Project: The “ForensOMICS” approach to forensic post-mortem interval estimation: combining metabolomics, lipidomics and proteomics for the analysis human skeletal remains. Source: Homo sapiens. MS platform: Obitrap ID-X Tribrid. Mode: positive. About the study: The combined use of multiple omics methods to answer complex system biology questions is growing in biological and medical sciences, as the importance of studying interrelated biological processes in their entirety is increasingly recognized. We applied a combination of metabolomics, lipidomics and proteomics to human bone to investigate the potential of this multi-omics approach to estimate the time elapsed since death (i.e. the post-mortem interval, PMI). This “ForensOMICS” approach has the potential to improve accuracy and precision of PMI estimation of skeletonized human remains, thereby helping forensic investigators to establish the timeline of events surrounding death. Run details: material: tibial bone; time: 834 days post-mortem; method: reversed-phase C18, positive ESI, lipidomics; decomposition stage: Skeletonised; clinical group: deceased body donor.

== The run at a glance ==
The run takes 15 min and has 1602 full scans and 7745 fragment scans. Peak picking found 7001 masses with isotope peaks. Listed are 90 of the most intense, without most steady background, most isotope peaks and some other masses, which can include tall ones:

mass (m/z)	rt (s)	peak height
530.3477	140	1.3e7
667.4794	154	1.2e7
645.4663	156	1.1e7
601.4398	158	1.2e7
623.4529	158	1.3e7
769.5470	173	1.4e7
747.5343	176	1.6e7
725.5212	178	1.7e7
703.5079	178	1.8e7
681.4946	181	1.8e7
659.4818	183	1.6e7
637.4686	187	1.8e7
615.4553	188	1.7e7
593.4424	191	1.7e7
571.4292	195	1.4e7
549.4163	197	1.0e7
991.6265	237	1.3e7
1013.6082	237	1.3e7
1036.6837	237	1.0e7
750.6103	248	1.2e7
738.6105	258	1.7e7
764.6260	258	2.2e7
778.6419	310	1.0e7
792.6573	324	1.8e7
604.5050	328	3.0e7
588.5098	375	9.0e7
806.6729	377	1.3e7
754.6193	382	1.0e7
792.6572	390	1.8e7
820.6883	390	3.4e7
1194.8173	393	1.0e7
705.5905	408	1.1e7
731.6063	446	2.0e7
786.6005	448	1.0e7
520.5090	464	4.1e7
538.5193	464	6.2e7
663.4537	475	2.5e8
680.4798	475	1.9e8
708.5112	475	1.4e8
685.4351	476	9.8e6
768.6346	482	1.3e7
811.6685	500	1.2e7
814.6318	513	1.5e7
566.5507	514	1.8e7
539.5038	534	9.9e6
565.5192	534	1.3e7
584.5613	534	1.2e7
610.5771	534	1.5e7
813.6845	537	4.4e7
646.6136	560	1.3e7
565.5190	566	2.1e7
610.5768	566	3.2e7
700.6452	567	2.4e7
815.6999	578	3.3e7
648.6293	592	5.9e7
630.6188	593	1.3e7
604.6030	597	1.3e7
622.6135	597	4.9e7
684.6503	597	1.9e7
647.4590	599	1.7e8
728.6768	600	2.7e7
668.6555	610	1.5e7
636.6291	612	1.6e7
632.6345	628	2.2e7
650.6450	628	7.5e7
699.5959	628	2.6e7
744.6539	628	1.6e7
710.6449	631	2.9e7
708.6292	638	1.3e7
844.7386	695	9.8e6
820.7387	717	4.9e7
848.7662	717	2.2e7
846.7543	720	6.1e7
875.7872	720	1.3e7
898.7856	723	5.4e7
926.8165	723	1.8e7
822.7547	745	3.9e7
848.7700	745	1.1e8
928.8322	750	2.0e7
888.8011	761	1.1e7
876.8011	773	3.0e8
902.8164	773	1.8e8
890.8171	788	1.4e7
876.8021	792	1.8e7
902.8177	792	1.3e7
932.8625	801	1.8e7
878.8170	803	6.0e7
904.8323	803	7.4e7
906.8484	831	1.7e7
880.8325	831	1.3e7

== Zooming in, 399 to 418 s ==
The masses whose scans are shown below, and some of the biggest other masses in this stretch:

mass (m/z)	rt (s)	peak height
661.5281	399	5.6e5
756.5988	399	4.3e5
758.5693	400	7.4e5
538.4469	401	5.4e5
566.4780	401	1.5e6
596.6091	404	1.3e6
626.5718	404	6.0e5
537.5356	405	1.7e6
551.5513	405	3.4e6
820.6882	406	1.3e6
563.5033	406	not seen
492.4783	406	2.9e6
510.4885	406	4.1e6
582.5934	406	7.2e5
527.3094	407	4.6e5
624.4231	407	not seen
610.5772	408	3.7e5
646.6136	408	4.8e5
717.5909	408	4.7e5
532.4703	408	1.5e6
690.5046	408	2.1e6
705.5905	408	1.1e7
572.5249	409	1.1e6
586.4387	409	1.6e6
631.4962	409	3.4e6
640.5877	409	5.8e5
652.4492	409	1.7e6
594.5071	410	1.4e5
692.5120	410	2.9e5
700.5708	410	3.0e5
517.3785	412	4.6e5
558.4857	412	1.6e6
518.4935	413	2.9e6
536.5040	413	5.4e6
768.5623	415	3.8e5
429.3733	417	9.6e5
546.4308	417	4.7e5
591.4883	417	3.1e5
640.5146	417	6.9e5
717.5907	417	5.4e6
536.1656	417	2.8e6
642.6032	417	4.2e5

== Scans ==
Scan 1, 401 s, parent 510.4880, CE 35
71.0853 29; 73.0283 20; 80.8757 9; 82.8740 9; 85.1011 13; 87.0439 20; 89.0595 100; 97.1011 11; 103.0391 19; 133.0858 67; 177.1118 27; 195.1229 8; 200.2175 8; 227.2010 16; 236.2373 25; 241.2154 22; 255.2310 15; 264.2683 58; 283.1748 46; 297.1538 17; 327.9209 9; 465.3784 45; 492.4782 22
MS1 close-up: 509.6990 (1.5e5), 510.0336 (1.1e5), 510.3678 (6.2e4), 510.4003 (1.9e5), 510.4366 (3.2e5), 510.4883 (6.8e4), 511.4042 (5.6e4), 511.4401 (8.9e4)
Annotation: Ion formula probably C32H64NO3+. The spectrum may be mixed.
Annotated peaks: 71.0853: C5H11+; 73.0283: C3H5O2+; 85.1011: C6H13+; 87.0439: C4H7O2+; 97.1011: C7H13+; 103.0391: C4H7O3+; 227.2010: C14H27O2+; 236.2373: C16H30N+; 241.2154: C15H29O2+; 255.2310: C16H31O2+; 264.2683: C18H34N+; 492.4782: C32H62NO2+ loss of H2O
Ranked candidates for C32H63NO3 [M+H]+: 0.18 N-myristoyl-3-ketodihydrosphingosine, CCCCCCCCCCCCCCCC(=O)C(CO)NC(=O)CCCCCCCCCCCCC; 0.82 something else

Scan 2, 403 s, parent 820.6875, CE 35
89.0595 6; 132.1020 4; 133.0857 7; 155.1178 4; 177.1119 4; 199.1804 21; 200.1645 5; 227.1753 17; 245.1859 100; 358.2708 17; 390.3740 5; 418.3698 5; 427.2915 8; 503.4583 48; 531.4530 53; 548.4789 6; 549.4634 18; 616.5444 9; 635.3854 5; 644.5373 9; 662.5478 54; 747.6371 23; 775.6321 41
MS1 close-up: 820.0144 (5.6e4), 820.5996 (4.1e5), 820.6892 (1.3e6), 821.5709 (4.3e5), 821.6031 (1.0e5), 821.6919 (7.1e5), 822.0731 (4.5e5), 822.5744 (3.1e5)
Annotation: Low-mass fragments fit 89.0595 C4H9O2+. No formula scored well. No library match.

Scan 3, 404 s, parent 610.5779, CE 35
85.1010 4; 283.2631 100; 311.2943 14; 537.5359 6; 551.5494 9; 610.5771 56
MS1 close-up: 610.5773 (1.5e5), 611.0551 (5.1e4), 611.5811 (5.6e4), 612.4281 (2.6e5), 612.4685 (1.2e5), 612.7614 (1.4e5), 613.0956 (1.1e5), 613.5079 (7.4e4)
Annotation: Ion formula probably C38H76NO4+. A better scan would help confirm this.
Annotated peaks: 85.1010: C6H13+; 283.2631: C18H35O2+; 311.2943: C20H39O2+; 610.5771: C38H76NO4+ (precursor)

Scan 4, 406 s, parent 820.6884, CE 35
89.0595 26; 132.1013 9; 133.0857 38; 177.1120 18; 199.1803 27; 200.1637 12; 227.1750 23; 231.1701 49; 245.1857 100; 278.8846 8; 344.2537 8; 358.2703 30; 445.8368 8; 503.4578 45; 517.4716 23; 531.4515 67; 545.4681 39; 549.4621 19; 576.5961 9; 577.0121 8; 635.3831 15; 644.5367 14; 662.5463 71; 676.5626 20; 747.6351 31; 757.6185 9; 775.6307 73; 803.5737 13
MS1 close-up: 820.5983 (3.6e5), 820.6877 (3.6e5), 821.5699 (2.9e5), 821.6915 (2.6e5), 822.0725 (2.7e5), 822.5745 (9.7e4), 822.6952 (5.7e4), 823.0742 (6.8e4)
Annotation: Mass differences fit C2H7N to 775.6307. Low-mass fragments fit 89.0595 C4H9O2+. No formula scored well. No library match.

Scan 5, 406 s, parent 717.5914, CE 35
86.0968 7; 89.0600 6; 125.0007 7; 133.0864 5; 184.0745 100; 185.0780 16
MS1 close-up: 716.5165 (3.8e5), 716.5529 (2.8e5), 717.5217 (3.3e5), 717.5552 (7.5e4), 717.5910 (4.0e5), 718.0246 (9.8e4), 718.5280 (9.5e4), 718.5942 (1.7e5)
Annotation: Probably SM 35:1;O2, C40H81N2O6P, as [M+H]+. A better scan would help confirm this. The spectrum may be mixed.
Annotated peaks: 86.0968: C5H12N+

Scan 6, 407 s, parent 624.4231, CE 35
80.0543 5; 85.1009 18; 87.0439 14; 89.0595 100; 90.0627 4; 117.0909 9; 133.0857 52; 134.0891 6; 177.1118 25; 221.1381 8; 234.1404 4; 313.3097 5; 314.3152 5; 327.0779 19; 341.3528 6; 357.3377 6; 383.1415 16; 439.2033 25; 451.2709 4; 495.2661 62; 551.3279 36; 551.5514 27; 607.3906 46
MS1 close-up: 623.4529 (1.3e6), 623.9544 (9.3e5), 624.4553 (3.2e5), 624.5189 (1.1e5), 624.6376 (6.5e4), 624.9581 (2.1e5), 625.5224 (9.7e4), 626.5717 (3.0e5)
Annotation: Low-mass fragments fit 117.0909 C6H13O2+, 89.0595 C4H9O2+, 87.0439 C4H7O2+, 85.1009 C6H13+. No formula scored well. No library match.

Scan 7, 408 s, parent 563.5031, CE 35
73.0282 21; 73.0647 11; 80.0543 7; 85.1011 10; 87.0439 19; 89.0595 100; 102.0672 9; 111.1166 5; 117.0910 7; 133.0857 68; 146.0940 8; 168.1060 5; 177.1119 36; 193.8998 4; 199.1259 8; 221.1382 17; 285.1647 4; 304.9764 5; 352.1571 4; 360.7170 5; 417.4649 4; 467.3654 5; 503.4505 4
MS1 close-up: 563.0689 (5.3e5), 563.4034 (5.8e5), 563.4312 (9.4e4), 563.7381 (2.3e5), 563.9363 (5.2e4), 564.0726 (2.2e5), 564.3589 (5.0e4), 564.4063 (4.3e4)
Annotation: Ion formula probably C36H67O4+.
Annotated peaks: 73.0282: C3H5O2+; 73.0647: C4H9O+; 85.1011: C6H13+; 87.0439: C4H7O2+; 111.1166: C8H15+; 117.0910: C6H13O2+

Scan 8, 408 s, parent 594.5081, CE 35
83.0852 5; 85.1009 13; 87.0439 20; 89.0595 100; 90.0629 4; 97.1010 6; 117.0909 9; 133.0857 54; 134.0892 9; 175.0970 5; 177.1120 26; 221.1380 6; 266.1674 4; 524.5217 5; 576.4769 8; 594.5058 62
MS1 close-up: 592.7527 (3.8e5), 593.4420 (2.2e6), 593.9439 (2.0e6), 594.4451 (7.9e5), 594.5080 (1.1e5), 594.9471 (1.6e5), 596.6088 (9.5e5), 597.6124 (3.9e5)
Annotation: C36H68NO5+; most likely C36H64O5 as [M+NH4]+. No structure assigned. A better scan would help confirm this. The spectrum may be mixed.
Annotated peaks: 83.0852: C6H11+; 85.1009: C6H13+; 87.0439: C4H7O2+; 97.1010: C7H13+; 117.0909: C6H13O2+; 175.0970: C8H15O4+; 594.5058: C36H68NO5+ (precursor)

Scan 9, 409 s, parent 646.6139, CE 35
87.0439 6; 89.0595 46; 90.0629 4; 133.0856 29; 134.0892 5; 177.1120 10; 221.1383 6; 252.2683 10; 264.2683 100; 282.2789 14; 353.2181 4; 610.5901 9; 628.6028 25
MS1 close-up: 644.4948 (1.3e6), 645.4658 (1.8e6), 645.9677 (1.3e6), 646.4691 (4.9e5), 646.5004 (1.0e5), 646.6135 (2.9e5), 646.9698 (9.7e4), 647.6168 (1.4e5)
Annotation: Low-mass fragments fit 89.0595 C4H9O2+, 87.0439 C4H7O2+. No formula scored well. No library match. The spectrum may be mixed.

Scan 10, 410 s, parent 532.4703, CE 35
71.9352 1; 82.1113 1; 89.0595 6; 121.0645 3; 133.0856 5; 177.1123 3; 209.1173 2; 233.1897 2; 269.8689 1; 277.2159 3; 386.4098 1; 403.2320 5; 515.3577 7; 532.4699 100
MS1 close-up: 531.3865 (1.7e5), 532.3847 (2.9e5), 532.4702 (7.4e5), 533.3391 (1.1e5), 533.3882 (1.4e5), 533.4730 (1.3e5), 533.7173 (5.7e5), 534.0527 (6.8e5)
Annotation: Appears at about the same time as scan 1, and the two masses fit one molecule, C32H63NO3, as [M+H]+ there and [M+Na]+ here. That would make the ion C32H63NNaO3+.
Annotated peaks: 121.0645: C8H9O+; 233.1897: C16H25O+; 277.2159: C18H29O2+; 532.4699: C32H63NNaO3+ (precursor)

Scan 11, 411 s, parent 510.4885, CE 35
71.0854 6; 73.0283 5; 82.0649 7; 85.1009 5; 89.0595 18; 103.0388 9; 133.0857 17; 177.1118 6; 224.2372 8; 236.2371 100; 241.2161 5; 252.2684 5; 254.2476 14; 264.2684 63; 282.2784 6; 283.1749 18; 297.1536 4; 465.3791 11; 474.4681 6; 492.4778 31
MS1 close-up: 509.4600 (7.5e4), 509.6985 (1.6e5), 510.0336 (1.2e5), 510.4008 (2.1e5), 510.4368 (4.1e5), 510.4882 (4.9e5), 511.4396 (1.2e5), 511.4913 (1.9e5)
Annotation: Tentatively the lipid Cer 32:1;O2 (C32H63NO3, [M+H]+). The spectrum may be mixed.
Annotated peaks: 71.0854: C5H11+; 73.0283: C3H5O2+; 82.0649: C5H8N+; 85.1009: C6H13+; 103.0388: C4H7O3+; 224.2372: C15H30N+; 236.2371: C16H30N+; 241.2161: C15H29O2+; 252.2684: C17H34N+; 254.2476: C16H32NO+; 264.2684: C18H34N+; 282.2784: C18H36NO+; 474.4681: C32H60NO+ loss of 2 H2O; 492.4778: C32H62NO2+ loss of H2O

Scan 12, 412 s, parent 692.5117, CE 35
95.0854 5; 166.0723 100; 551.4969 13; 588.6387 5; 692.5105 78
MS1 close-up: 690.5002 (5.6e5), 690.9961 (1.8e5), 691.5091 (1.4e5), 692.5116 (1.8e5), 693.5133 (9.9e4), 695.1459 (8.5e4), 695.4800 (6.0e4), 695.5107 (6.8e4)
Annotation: Low-mass fragments fit 166.0723 C6H8N5O+, 95.0854 C7H11+. No formula scored well. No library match.

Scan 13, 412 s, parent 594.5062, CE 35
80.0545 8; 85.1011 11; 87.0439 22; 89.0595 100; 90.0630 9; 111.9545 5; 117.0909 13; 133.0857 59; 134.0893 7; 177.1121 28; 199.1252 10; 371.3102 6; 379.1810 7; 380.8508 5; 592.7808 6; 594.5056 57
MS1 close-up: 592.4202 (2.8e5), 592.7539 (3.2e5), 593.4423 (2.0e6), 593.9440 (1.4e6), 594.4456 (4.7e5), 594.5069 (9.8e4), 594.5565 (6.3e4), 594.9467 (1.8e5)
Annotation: Ion formula probably C36H68NO5+. A better scan would help confirm this. The spectrum may be mixed.
Annotated peaks: 85.1011: C6H13+; 87.0439: C4H7O2+; 117.0909: C6H13O2+; 594.5056: C36H68NO5+ (precursor)

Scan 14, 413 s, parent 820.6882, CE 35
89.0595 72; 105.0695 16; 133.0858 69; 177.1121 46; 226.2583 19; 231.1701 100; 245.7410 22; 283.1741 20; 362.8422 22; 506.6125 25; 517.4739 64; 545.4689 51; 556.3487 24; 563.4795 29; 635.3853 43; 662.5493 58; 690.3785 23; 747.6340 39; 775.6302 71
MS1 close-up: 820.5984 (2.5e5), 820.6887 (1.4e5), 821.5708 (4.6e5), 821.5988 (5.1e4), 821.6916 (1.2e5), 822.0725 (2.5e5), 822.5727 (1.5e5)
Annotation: Mass differences fit C2H7N to 775.6302. Low-mass fragments fit 105.0695 C8H9+, 89.0595 C4H9O2+. No formula scored well. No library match. The spectrum may be mixed.

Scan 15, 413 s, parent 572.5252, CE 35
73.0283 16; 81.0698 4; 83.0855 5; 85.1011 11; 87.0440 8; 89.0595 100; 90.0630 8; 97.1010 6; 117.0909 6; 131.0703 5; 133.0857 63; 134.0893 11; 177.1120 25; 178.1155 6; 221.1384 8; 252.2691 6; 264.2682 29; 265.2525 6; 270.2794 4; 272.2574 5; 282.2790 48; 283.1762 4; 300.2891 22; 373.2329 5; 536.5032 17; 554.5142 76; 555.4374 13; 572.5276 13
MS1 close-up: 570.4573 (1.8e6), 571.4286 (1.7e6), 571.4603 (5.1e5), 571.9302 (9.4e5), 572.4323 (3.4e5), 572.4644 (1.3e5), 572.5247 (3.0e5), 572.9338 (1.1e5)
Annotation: C34H70NO5+; most likely C34H69NO5 as [M+H]+. No structure assigned. The spectrum may be mixed.
Annotated peaks: 73.0283: C3H5O2+; 81.0698: C6H9+; 83.0855: C6H11+; 85.1011: C6H13+; 87.0440: C4H7O2+; 97.1010: C7H13+; 117.0909: C6H13O2+; 131.0703: C6H11O3+; 252.2691: C17H34N+; 264.2682: C18H34N+; 265.2525: C18H33O+; 270.2794: C17H36NO+; 272.2574: C16H34NO2+; 282.2790: C18H36NO+; 300.2891: C18H38NO2+; 536.5032: C34H66NO3+ loss of 2 H2O; 554.5142: C34H68NO4+ loss of H2O; 572.5276: C34H70NO5+ (precursor)

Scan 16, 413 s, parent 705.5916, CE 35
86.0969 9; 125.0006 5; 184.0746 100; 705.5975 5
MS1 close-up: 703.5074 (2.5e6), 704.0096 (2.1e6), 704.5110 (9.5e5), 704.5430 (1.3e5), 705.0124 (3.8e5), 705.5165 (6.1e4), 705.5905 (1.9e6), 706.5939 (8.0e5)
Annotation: Ion formula C39H82N2O6P+; adduct and structure open. Likely class: Sphingolipids.
Annotated peaks: 86.0969: C5H12N+; 125.0006: C2H6O4P+; 705.5975: C39H82N2O6P+ (precursor)

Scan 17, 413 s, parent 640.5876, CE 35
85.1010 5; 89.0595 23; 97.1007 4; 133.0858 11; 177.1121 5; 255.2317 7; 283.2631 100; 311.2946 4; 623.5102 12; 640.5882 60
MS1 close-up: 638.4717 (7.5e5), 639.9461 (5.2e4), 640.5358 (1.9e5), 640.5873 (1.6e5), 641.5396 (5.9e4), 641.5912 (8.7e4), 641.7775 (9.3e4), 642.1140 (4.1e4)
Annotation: Ion formula probably C39H78NO5+. The spectrum may be mixed.
Annotated peaks: 85.1010: C6H13+; 97.1007: C7H13+; 255.2317: C16H31O2+; 283.2631: C18H35O2+; 311.2946: C20H39O2+; 640.5882: C39H78NO5+ (precursor)

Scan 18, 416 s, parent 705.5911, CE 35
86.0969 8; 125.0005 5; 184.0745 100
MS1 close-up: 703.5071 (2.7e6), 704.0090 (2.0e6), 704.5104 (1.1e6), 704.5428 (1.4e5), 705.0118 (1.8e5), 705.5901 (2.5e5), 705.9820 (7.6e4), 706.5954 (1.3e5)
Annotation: [M+H]+ of SM 34:0;O2, C39H81N2O6P. A better scan would help confirm this. The spectrum may be mixed.
Annotated peaks: 86.0969: C5H12N+; 125.0005: C2H6O4P+

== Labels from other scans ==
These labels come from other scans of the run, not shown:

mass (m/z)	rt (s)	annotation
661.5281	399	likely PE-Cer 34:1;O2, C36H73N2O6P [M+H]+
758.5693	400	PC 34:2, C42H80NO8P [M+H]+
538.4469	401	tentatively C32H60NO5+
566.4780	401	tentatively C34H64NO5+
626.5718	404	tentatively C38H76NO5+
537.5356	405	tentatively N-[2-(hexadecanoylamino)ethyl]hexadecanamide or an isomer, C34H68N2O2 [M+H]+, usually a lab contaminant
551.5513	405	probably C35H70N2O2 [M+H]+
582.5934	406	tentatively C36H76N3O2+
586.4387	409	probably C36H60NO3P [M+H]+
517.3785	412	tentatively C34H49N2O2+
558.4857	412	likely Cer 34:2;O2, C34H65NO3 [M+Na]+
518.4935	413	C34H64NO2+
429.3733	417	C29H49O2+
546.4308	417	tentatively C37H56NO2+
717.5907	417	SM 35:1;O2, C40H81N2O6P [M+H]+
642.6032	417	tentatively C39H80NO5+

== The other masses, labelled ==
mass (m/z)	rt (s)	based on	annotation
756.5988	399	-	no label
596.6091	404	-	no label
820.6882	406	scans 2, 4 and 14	no label
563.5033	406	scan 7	tentatively C36H67O4+ (not in the survey scan, so doubtful)
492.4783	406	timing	probably [M+H-H2O]+ of the molecule that gives 510.4885 (tentatively Cer 32:1;O2)
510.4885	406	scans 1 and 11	tentatively Cer 32:1;O2, C32H63NO3 [M+H]+ (the spectrum may be mixed)
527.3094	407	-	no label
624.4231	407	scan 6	no label
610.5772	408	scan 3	tentatively C38H76NO4+
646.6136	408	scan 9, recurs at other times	no label (perhaps background, or a peak's tail)
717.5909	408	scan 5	likely SM 35:1;O2, C40H81N2O6P [M+H]+ (the spectrum may be mixed)
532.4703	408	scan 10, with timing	probably [M+Na]+ of the molecule that gives 510.4885 (tentatively Cer 32:1;O2)
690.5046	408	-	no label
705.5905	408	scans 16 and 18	likely SM 34:0;O2, C39H81N2O6P [M+H]+ (the spectrum may be mixed)
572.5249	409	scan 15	probably C34H69NO5 [M+H]+ (the spectrum may be mixed)
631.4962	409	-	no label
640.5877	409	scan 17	tentatively C39H78NO5+ (the spectrum may be mixed)
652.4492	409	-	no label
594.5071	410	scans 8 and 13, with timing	probably C36H64O5 [M+NH4]+ (the spectrum may be mixed), though it may just be [M+Na]+ of the molecule that gives 572.5249 (C34H69NO5)
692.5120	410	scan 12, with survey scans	probably an isotope peak of 690.5046
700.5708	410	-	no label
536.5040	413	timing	probably [M+H]+ of the molecule that gives 558.4857 (likely Cer 34:2;O2)
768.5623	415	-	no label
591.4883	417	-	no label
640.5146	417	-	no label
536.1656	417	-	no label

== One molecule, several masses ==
- At 406 s, 3 masses probably come from one molecule, tentatively Cer 32:1;O2 (C32H63NO3): 510.4885 [M+H]+, 532.4703 [M+Na]+ and 492.4783 [M+H-H2O]+.
- At 412 s, 2 masses probably come from one molecule, likely Cer 34:2;O2 (C34H65NO3): 558.4857 [M+Na]+ and 536.5040 [M+H]+.